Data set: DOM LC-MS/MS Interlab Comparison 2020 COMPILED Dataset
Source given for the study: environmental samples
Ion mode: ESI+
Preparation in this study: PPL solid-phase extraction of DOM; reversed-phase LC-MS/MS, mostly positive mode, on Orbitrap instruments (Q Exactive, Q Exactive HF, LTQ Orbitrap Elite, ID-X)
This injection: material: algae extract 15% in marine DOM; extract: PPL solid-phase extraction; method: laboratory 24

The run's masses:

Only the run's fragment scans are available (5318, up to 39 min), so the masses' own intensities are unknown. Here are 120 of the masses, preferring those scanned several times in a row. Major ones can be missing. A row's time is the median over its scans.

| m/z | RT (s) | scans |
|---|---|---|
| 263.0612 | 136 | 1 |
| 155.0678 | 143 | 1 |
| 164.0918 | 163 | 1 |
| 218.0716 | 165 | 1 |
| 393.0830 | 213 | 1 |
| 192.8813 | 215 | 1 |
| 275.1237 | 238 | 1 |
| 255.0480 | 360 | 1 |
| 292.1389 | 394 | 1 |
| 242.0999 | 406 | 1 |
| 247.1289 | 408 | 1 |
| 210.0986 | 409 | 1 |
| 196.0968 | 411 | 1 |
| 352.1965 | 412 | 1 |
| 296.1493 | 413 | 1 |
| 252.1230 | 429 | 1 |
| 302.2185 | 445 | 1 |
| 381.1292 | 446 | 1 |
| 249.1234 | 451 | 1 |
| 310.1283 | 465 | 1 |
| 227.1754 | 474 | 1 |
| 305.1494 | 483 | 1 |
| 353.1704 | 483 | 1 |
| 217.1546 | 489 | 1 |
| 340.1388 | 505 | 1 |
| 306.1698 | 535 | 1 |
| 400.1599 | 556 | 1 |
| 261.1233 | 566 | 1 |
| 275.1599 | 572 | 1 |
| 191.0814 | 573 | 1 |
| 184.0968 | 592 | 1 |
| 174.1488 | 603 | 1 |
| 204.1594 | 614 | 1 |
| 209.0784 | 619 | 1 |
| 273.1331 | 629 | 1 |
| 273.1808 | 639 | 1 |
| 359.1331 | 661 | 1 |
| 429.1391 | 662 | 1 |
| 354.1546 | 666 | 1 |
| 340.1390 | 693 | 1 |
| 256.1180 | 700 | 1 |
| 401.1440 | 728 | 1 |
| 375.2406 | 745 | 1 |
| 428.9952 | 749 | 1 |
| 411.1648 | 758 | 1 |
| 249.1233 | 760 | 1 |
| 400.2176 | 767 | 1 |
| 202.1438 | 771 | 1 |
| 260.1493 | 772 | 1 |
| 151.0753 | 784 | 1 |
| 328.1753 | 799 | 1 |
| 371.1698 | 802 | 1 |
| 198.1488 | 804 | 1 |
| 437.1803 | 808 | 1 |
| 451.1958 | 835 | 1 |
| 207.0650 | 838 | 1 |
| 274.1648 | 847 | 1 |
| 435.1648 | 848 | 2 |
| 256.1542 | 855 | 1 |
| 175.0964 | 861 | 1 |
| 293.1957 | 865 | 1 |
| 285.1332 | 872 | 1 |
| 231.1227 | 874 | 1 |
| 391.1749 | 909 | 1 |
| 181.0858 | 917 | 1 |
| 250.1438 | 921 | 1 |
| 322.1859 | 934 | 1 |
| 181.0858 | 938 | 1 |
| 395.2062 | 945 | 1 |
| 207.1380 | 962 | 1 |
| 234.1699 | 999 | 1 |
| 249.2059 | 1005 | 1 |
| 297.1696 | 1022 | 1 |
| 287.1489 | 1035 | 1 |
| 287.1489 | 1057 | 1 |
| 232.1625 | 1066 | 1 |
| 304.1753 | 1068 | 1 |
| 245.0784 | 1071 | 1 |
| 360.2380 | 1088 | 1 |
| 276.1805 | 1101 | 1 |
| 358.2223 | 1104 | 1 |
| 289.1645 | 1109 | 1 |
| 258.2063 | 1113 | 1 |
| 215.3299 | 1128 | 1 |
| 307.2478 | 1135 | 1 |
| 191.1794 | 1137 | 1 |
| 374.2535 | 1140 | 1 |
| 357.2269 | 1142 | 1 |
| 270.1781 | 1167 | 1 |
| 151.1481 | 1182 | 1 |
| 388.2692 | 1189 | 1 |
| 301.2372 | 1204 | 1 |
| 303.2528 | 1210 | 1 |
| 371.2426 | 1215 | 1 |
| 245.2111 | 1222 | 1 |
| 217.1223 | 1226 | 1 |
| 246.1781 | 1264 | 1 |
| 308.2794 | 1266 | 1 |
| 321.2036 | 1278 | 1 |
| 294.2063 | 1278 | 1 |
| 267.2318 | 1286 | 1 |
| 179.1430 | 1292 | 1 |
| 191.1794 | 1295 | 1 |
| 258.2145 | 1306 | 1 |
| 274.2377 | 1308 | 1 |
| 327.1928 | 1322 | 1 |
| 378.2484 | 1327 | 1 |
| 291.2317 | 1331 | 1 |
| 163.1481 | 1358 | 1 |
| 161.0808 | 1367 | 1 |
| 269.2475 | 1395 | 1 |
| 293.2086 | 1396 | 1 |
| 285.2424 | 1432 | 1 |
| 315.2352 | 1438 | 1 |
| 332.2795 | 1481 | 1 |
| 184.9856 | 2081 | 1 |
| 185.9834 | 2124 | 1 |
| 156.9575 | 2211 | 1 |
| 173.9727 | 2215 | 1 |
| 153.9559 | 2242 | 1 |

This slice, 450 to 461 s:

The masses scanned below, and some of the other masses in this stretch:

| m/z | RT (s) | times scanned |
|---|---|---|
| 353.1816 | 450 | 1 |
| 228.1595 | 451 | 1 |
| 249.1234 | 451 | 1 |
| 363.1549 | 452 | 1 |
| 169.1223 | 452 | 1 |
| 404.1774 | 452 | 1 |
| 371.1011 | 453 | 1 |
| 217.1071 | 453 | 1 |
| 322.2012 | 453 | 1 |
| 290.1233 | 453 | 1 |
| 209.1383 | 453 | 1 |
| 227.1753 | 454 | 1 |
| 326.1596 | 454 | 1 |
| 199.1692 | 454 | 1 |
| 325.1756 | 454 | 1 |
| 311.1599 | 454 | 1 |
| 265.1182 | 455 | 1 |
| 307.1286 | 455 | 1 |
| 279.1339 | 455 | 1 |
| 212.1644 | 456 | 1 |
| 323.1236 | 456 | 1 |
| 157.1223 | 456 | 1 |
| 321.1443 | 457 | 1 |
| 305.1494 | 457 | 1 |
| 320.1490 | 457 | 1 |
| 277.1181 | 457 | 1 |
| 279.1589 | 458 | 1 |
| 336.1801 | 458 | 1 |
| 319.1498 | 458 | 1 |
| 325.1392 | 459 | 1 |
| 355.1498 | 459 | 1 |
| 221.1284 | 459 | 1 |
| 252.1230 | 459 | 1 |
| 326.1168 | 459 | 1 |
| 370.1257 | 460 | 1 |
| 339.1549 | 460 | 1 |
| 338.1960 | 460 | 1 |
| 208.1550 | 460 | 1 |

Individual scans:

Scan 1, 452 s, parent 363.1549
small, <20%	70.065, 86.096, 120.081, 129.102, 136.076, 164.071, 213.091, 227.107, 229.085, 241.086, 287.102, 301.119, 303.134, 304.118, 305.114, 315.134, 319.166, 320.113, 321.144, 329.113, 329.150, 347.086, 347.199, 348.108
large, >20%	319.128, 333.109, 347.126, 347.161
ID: Best ion formula, uncertain: C18H23N2O6+. A better scan would help confirm this. Confidence 0.78.
Assigned peaks:
- 70.065 C4H8N+
- 86.096 C5H12N+
- 120.081 C8H10N+
- 129.102 C6H13N2O+
- 136.076 C8H10NO+
- 164.071 C9H10NO2+
- 213.091 C14H13O2+
- 227.107 C15H15O2+
- 229.085 C14H13O3+
- 241.086 C15H13O3+
- 287.102 C15H15N2O4+ loss of C3H8O2
- 301.119 C16H17N2O4+ loss of C2H6O2
- 303.134 C16H19N2O4+ loss of C2H4O2
- 304.118 C16H18NO5+ loss of C2H5NO
- 305.114 C15H17N2O5+ loss of C3H6O
- 315.134 C17H19N2O4+ loss of CH4O2
- 319.128 C16H19N2O5+ loss of C2H4O
- 319.166 C17H23N2O4+ loss of CO2
- 320.113 C16H18NO6+ loss of C2H5N
- 321.144 C16H21N2O5+ loss of C2H2O
- 329.113 C17H17N2O5+
- 333.109 C16H17N2O6+ loss of C2H6

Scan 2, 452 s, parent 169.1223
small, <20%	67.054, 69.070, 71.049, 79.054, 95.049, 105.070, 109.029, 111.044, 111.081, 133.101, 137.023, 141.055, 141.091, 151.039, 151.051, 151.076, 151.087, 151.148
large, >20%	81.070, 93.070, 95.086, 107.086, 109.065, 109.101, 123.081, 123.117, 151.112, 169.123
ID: C10H17O2+; most likely C10H16O2 as [M+H]+. No structure assigned. Confidence 0.92.
Assigned peaks:
- 67.054 C5H7+
- 69.070 C5H9+
- 71.049 C4H7O+ loss of C6H10O
- 79.054 C6H7+ loss of C4H10O2
- 81.070 C6H9+ loss of C4H8O2
- 93.070 C7H9+ loss of C3H8O2
- 95.049 C6H7O+ loss of C4H10O
- 95.086 C7H11+ loss of C3H6O2
- 105.070 C8H9+
- 107.086 C8H11+ loss of C2H6O2
- 109.065 C7H9O+ loss of C3H8O
- 109.101 C8H13+ loss of C2H4O2
- 111.044 C6H7O2+ loss of C4H10
- 111.081 C7H11O+ loss of C3H6O
- 123.081 C8H11O+ loss of C2H6O
- 123.117 C9H15+ loss of CH2O2
- 133.101 C10H13+ loss of 2 H2O
- 141.091 C8H13O2+ loss of C2H4
- 151.112 C10H15O+ loss of H2O
- 169.123 C10H17O2+ precursor
Possible structures for C10H16O2 [M+H]+ (probability):
- diosphenol, CC1=C(O)C(=O)C(C(C)C)CC1: 0.05
- Geranic acid, CC(C)=CCCC(C)=CC(=O)O: 0.05
- Massoia lactone, CCCCCC1CC=CC(=O)O1: 0.04
- none of these: 0.86

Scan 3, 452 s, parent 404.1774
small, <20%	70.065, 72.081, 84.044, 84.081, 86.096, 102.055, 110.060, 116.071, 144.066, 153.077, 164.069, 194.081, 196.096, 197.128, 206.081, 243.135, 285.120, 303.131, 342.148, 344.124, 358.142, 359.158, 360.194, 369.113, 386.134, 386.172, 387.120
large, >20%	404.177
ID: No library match. No confident formula. Small ions: 153.077 C6H9N4O+, 144.066 C6H10NO3+, 116.071 C5H10NO2+, 110.060 C6H8NO+, 102.055 C4H8NO2+, 86.096 C5H12N+, 84.081 C5H10N+, 84.044 C4H6NO+, 72.081 C4H10N+, 70.065 C4H8N+. Often a marker: 86.096 (leucine or isoleucine immonium), 84.081 (lysine or pipecolate immonium), 84.044 (glutamate or glutamine fragment); isomers are possible.

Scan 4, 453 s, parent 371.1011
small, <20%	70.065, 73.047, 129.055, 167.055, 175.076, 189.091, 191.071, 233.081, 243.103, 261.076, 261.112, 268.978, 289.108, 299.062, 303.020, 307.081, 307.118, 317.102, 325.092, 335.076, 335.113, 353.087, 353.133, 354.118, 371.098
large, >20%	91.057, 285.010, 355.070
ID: Likely siloxane background ion. Confidence 0.55.

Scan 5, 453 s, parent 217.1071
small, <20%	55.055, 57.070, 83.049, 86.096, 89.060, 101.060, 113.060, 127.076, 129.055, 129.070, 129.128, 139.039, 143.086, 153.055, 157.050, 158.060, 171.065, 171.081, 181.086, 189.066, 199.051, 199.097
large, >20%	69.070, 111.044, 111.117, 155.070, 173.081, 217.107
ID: Formula only (level 4): ion C10H17O5+; adduct uncertain.
Assigned peaks:
- 55.055 C4H7+
- 69.070 C5H9+
- 83.049 C5H7O+
- 89.060 C4H9O2+
- 101.060 C5H9O2+
- 111.044 C6H7O2+
- 111.117 C8H15+
- 113.060 C6H9O2+
- 127.076 C7H11O2+ loss of C3H6O3
- 129.055 C6H9O3+ loss of C4H8O2
- 129.128 C8H17O+ loss of C2O4
- 139.039 C7H7O3+
- 153.055 C8H9O3+
- 155.070 C8H11O3+ loss of C2H6O2
- 157.050 C7H9O4+ loss of C3H8O
- 173.081 C8H13O4+ loss of C2H4O
- 181.086 C10H13O3+ loss of 2 H2O
- 199.097 C10H15O4+ loss of H2O
- 217.107 C10H17O5+ precursor

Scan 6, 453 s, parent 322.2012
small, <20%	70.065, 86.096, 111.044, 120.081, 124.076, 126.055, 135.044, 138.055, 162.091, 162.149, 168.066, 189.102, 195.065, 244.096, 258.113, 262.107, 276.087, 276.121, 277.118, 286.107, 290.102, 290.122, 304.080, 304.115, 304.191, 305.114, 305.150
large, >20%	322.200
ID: Best ion formula, uncertain: C18H28NO4+.

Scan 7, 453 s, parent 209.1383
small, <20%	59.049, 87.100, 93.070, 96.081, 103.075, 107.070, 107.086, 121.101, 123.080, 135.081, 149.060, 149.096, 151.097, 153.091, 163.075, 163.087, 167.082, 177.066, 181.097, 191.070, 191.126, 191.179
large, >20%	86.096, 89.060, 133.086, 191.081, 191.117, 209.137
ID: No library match. No confident formula. Small ions: 151.097 C6H15O4+, 133.086 C6H13O3+, 107.070 C4H11O3+, 103.075 C5H11O2+, 96.081 C6H10N+, 89.060 C4H9O2+, 86.096 C5H12N+, 59.049 C3H7O+. Often a marker: 133.086 (polyethylene glycol unit), 89.060 (polyethylene glycol unit), 86.096 (leucine or isoleucine immonium); isomers are possible.

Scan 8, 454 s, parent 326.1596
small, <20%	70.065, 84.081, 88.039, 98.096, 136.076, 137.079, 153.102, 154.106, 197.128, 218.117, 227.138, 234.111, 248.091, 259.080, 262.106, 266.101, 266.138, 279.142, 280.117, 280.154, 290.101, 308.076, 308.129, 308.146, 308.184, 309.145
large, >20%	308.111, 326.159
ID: Composition C16H24NO6+; not identified further. A better scan would help confirm this.

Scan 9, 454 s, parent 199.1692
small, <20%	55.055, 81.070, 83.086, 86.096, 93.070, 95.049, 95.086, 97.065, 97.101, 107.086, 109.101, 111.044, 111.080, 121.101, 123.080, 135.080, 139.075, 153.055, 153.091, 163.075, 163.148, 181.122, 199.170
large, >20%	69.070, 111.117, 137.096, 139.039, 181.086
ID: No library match. No confident formula. Mass differences fit 2 H2O to 163.148. Small ions: 111.117 C8H15+, 111.080 C7H11O+, 109.101 C8H13+, 97.101 C7H13+, 97.065 C6H9O+, 95.086 C7H11+, 83.086 C6H11+, 81.070 C6H9+, 69.070 C5H9+, 55.055 C4H7+.

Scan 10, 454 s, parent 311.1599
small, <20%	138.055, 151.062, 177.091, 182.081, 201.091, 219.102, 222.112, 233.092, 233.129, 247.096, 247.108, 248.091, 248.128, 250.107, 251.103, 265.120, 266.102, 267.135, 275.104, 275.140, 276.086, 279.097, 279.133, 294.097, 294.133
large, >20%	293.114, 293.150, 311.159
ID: Composition C15H23N2O5+; not identified further. This ion alone may not settle the call. Confidence 0.98.
Assigned peaks:
- 138.055 C7H8NO2+
- 177.091 C11H13O2+
- 182.081 C9H12NO3+
- 201.091 C13H13O2+
- 219.102 C13H15O3+ loss of C2H8N2O2
- 222.112 C12H16NO3+ loss of C3H7NO2
- 233.092 C12H13N2O3+
- 233.129 C13H17N2O2+ loss of C2H6O3
- 247.096 C14H15O4+
- 247.108 C13H15N2O3+
- 248.091 C13H14NO4+
- 248.128 C14H18NO3+ loss of CH5NO2
- 250.107 C13H16NO4+ loss of C2H7NO
- 251.103 C12H15N2O4+ loss of C3H8O
- 266.102 C13H16NO5+ loss of C2H7N
- 267.135 C13H19N2O4+ loss of C2H4O
- 275.140 C15H19N2O3+ loss of 2 H2O
- 279.133 C14H19N2O4+ loss of CH4O
- 293.150 C15H21N2O4+ loss of H2O
- 294.133 C15H20NO5+ loss of NH3
- 311.159 C15H23N2O5+ precursor

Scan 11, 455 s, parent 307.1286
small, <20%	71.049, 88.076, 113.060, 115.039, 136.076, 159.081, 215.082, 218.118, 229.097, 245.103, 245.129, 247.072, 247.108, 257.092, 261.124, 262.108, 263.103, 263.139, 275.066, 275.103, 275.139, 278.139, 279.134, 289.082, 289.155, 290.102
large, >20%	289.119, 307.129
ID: Composition C15H19N2O5+; not identified further. Confidence 0.99.
Assigned peaks:
- 71.049 C4H7O+
- 88.076 C4H10NO+
- 113.060 C6H9O2+
- 115.039 C5H7O3+
- 136.076 C8H10NO+
- 159.081 C11H11O+
- 215.082 C12H11N2O2+ loss of C3H8O3
- 218.118 C13H16NO2+ loss of C2H3NO3
- 229.097 C13H13N2O2+ loss of C2H6O3
- 245.129 C14H17N2O2+ loss of CH2O3
- 247.072 C12H11N2O4+ loss of C3H8O
- 247.108 C13H15N2O3+ loss of C2H4O2
- 257.092 C14H13N2O3+
- 261.124 C14H17N2O3+ loss of CH2O2
- 262.108 C14H16NO4+ loss of CH3NO
- 263.103 C13H15N2O4+ loss of C2H4O
- 263.139 C14H19N2O3+ loss of CO2
- 275.103 C14H15N2O4+ loss of CH4O
- 279.134 C14H19N2O4+ loss of CO
- 289.119 C15H17N2O4+ loss of H2O
- 290.102 C15H16NO5+ loss of NH3
- 307.129 C15H19N2O5+ precursor

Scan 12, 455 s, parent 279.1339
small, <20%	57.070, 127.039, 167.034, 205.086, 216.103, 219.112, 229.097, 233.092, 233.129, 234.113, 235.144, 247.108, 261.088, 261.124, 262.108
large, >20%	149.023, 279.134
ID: Composition C14H19N2O4+; not identified further. Confidence 0.99.
Assigned peaks:
- 57.070 C4H9+
- 149.023 C8H5O3+
- 233.129 C13H17N2O2+ loss of CH2O2
- 247.108 C13H15N2O3+ loss of CH4O
- 261.124 C14H17N2O3+ loss of H2O
- 262.108 C14H16NO4+ loss of NH3
- 279.134 C14H19N2O4+ precursor

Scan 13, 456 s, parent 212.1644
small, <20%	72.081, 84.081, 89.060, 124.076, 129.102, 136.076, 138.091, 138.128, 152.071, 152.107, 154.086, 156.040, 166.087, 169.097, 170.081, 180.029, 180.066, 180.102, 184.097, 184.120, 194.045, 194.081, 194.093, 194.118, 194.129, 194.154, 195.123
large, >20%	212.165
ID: C12H22NO2+; most likely C12H21NO2 as [M+H]+. No structure assigned. Confidence 0.84.
Assigned peaks:
- 72.081 C4H10N+
- 84.081 C5H10N+
- 124.076 C7H10NO+ loss of C5H12O
- 138.091 C8H12NO+ loss of C4H10O
- 138.128 C9H16N+ loss of C3H6O2
- 152.107 C9H14NO+ loss of C3H8O
- 154.086 C8H12NO2+ loss of C4H10
- 194.154 C12H20NO+ loss of H2O
- 212.165 C12H22NO2+ precursor

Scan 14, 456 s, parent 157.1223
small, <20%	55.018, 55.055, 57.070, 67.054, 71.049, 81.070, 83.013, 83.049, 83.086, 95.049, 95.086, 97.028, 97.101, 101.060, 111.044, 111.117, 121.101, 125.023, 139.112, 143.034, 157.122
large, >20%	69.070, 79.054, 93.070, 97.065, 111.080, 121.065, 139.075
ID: C9H17O2+; most likely C9H16O2 as [M+H]+. No structure assigned. Confidence 0.98.
Assigned peaks:
- 55.055 C4H7+
- 69.070 C5H9+ loss of C4H8O2
- 79.054 C6H7+
- 81.070 C6H9+ loss of C3H8O2
- 83.049 C5H7O+ loss of C4H10O
- 83.086 C6H11+ loss of C3H6O2
- 93.070 C7H9+
- 95.086 C7H11+ loss of C2H6O2
- 97.065 C6H9O+ loss of C3H8O
- 97.101 C7H13+ loss of C2H4O2
- 111.080 C7H11O+ loss of C2H6O
- 111.117 C8H15+ loss of CH2O2
- 121.101 C9H13+ loss of 2 H2O
- 139.112 C9H15O+ loss of H2O
- 157.122 C9H17O2+ precursor

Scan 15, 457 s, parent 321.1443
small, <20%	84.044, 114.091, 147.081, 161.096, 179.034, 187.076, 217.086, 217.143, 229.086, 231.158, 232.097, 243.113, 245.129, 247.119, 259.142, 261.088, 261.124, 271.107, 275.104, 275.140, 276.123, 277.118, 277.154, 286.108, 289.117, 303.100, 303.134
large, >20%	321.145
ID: C16H21N2O5+; most likely C16H20N2O5 as [M+H]+. No structure assigned. Confidence 0.74.
Assigned peaks:
- 84.044 C4H6NO+
- 114.091 C6H12NO+
- 147.081 C10H11O+
- 161.096 C11H13O+
- 179.034 C9H7O4+
- 187.076 C12H11O2+
- 217.086 C13H13O3+
- 229.086 C14H13O3+ loss of C2H8N2O2
- 232.097 C13H14NO3+ loss of C3H7NO2
- 243.113 C14H15N2O2+ loss of C2H6O3
- 245.129 C14H17N2O2+ loss of C2H4O3
- 261.088 C13H13N2O4+ loss of C3H8O
- 261.124 C14H17N2O3+ loss of C2H4O2
- 271.107 C15H15N2O3+
- 275.140 C15H19N2O3+ loss of CH2O2
- 276.123 C15H18NO4+ loss of CH3NO
- 277.118 C14H17N2O4+ loss of C2H4O
- 286.108 C16H16NO4+ loss of H2O + NH3
- 303.134 C16H19N2O4+ loss of H2O
- 321.145 C16H21N2O5+ precursor

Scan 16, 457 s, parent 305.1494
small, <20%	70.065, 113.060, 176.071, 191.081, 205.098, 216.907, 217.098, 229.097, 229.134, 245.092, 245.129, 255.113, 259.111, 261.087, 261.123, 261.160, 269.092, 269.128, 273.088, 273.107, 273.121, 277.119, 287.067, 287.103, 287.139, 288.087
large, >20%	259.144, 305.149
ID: C16H21N2O4+; most likely C16H20N2O4 as [M+H]+. No structure assigned. Confidence 0.71.
Assigned peaks:
- 70.065 C4H8N+
- 113.060 C6H9O2+
- 176.071 C10H10NO2+
- 191.081 C10H11N2O2+
- 205.098 C11H13N2O2+
- 217.098 C12H13N2O2+ loss of C4H8O2
- 229.097 C13H13N2O2+ loss of C3H8O2
- 229.134 C14H17N2O+ loss of C2H4O3
- 245.092 C13H13N2O3+ loss of C3H8O
- 245.129 C14H17N2O2+ loss of C2H4O2
- 255.113 C15H15N2O2+
- 259.144 C15H19N2O2+ loss of CH2O2
- 261.087 C13H13N2O4+ loss of C3H8
- 261.123 C14H17N2O3+ loss of C2H4O
- 261.160 C15H21N2O2+ loss of CO2
- 269.128 C16H17N2O2+ loss of 2 H2O
- 277.119 C14H17N2O4+ loss of C2H4
- 287.139 C16H19N2O3+ loss of H2O
- 305.149 C16H21N2O4+ precursor

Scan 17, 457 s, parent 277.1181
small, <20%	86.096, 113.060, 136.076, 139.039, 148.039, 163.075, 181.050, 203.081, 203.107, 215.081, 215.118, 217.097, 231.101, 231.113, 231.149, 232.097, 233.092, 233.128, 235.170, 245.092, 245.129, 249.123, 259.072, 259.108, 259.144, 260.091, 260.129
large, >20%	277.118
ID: Composition C14H17N2O4+; not identified further. Confidence 0.99.
Assigned peaks:
- 86.096 C5H12N+
- 113.060 C6H9O2+
- 136.076 C8H10NO+
- 139.039 C7H7O3+
- 148.039 C8H6NO2+
- 163.075 C10H11O2+
- 181.050 C9H9O4+ loss of C5H8N2
- 203.081 C11H11N2O2+ loss of C3H6O2
- 203.107 C13H15O2+ loss of CH2N2O2
- 215.081 C12H11N2O2+ loss of C2H6O2
- 215.118 C13H15N2O+ loss of CH2O3
- 217.097 C12H13N2O2+ loss of C2H4O2
- 231.113 C13H15N2O2+ loss of CH2O2
- 232.097 C13H14NO3+ loss of CH3NO
- 233.092 C12H13N2O3+ loss of C2H4O
- 233.128 C13H17N2O2+ loss of CO2
- 245.092 C13H13N2O3+ loss of CH4O
- 249.123 C13H17N2O3+ loss of CO
- 259.108 C14H15N2O3+ loss of H2O
- 260.091 C14H14NO4+ loss of NH3
- 277.118 C14H17N2O4+ precursor

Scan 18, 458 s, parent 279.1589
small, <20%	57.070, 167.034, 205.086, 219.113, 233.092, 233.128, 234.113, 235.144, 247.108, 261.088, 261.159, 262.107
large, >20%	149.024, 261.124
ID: [M+H]+ of C16H22O4; a weak lead is Dibutyl phthalate, CCCCOC(=O)c1ccccc1C(=O)OCCCC or something close to it. Confidence 0.52. Class: Benzene and substituted derivatives.
Assigned peaks:
- 57.070 C4H9+
- 149.024 C8H5O3+
- 205.086 C12H13O3+ loss of C4H10O
Possible structures for C16H22O4 [M+H]+ (probability):
- Dibutyl phthalate, CCCCOC(=O)c1ccccc1C(=O)OCCCC: 0.24
- Octyl hydrogen phthalate, CCCCCCCCOC(=O)c1ccccc1C(=O)O: 0.07
- Butyl isobutyl phthalate, CCCCOC(=O)c1ccccc1C(=O)OCC(C)C: 0.05
- Diisobutyl phthalate, CC(C)COC(=O)c1ccccc1C(=O)OCC(C)C: 0.04
- none of these: 0.60

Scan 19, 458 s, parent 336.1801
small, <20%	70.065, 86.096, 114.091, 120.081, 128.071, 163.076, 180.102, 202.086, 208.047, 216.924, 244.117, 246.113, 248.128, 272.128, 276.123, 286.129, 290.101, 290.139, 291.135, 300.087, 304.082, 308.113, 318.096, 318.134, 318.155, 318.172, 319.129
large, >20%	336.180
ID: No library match. No confident formula. Mass differences fit C2H6O to 290.139. Small ions: 128.071 C6H10NO2+, 120.081 C8H10N+, 114.091 C6H12NO+, 86.096 C5H12N+, 70.065 C4H8N+. Often a marker: 120.081 (phenylalanine immonium); isomers are possible.

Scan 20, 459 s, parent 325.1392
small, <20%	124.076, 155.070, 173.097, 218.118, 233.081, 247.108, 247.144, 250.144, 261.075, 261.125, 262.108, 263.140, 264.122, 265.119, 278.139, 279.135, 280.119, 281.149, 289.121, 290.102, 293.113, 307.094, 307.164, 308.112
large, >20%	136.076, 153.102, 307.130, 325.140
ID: Composition C15H21N2O6+; not identified further. Confidence 0.99.
Assigned peaks:
- 124.076 C7H10NO+
- 136.076 C8H10NO+
- 153.102 C8H13N2O+
- 155.070 C8H11O3+
- 173.097 C12H13O+
- 218.118 C13H16NO2+
- 233.081 C13H13O4+ loss of C2H8N2O2
- 247.108 C13H15N2O3+ loss of C2H6O3
- 247.144 C14H19N2O2+ loss of CH2O4
- 250.144 C14H20NO3+ loss of CHNO3
- 262.108 C14H16NO4+ loss of CH5NO2
- 263.140 C14H19N2O3+ loss of CH2O3
- 265.119 C13H17N2O4+ loss of C2H4O2
- 280.119 C14H18NO5+ loss of CH3NO
- 281.149 C14H21N2O4+ loss of CO2
- 290.102 C15H16NO5+ loss of H2O + NH3
- 293.113 C14H17N2O5+ loss of CH4O
- 308.112 C15H18NO6+ loss of NH3
- 325.140 C15H21N2O6+ precursor

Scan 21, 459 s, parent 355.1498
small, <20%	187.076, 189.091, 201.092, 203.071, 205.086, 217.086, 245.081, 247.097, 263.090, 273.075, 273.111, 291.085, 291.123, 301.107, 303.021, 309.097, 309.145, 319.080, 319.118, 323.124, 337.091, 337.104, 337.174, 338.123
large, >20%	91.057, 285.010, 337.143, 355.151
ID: Composition C16H23N2O7+; not identified further. This ion alone may not settle the call.

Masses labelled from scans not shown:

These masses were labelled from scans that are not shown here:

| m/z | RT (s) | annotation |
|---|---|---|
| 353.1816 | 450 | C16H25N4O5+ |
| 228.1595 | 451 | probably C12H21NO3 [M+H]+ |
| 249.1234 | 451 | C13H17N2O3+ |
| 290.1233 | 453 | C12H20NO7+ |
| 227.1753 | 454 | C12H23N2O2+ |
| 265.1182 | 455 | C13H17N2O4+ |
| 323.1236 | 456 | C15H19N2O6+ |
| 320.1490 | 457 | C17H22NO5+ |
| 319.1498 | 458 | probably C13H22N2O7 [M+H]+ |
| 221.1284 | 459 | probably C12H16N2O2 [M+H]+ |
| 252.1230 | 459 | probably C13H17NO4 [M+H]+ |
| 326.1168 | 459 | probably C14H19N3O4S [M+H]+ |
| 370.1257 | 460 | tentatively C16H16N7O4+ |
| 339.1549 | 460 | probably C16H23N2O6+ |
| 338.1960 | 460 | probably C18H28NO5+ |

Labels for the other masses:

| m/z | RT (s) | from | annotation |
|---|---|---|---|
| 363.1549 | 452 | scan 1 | tentatively C18H23N2O6+ |
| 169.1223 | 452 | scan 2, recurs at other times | probably C10H16O2 [M+H]+ (perhaps background, or a peak's tail) |
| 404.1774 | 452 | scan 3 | unlabelled |
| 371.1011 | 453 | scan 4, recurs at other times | probably a siloxane background ion (perhaps background, or a peak's tail) |
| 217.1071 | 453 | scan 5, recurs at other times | C10H17O5+ (perhaps background, or a peak's tail) |
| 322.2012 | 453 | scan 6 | tentatively C18H28NO4+ |
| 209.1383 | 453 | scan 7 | unlabelled |
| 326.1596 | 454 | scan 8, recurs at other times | probably C16H24NO6+ (perhaps background, or a peak's tail) |
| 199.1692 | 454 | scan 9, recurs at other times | unlabelled (perhaps background, or a peak's tail) |
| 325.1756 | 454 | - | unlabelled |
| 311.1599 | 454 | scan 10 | probably C15H23N2O5+ |
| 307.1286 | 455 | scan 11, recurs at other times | C15H19N2O5+ (perhaps background, or a peak's tail) |
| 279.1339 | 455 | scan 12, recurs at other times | C14H19N2O4+ (perhaps background, or a peak's tail) |
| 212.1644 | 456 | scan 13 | probably C12H21NO2 [M+H]+ |
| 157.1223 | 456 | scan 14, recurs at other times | probably C9H16O2 [M+H]+ (perhaps background, or a peak's tail) |
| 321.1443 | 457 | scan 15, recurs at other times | probably C16H20N2O5 [M+H]+ (perhaps background, or a peak's tail) |
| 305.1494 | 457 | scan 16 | probably C16H20N2O4 [M+H]+ |
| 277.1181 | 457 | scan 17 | C14H17N2O4+ |
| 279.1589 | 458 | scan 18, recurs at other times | tentatively Dibutyl phthalate or an isomer, C16H22O4 [M+H]+, usually a lab contaminant (perhaps background, or a peak's tail) |
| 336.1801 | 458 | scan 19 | unlabelled |
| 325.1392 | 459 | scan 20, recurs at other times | C15H21N2O6+ (perhaps background, or a peak's tail) |
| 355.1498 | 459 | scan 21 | probably C16H23N2O7+ |
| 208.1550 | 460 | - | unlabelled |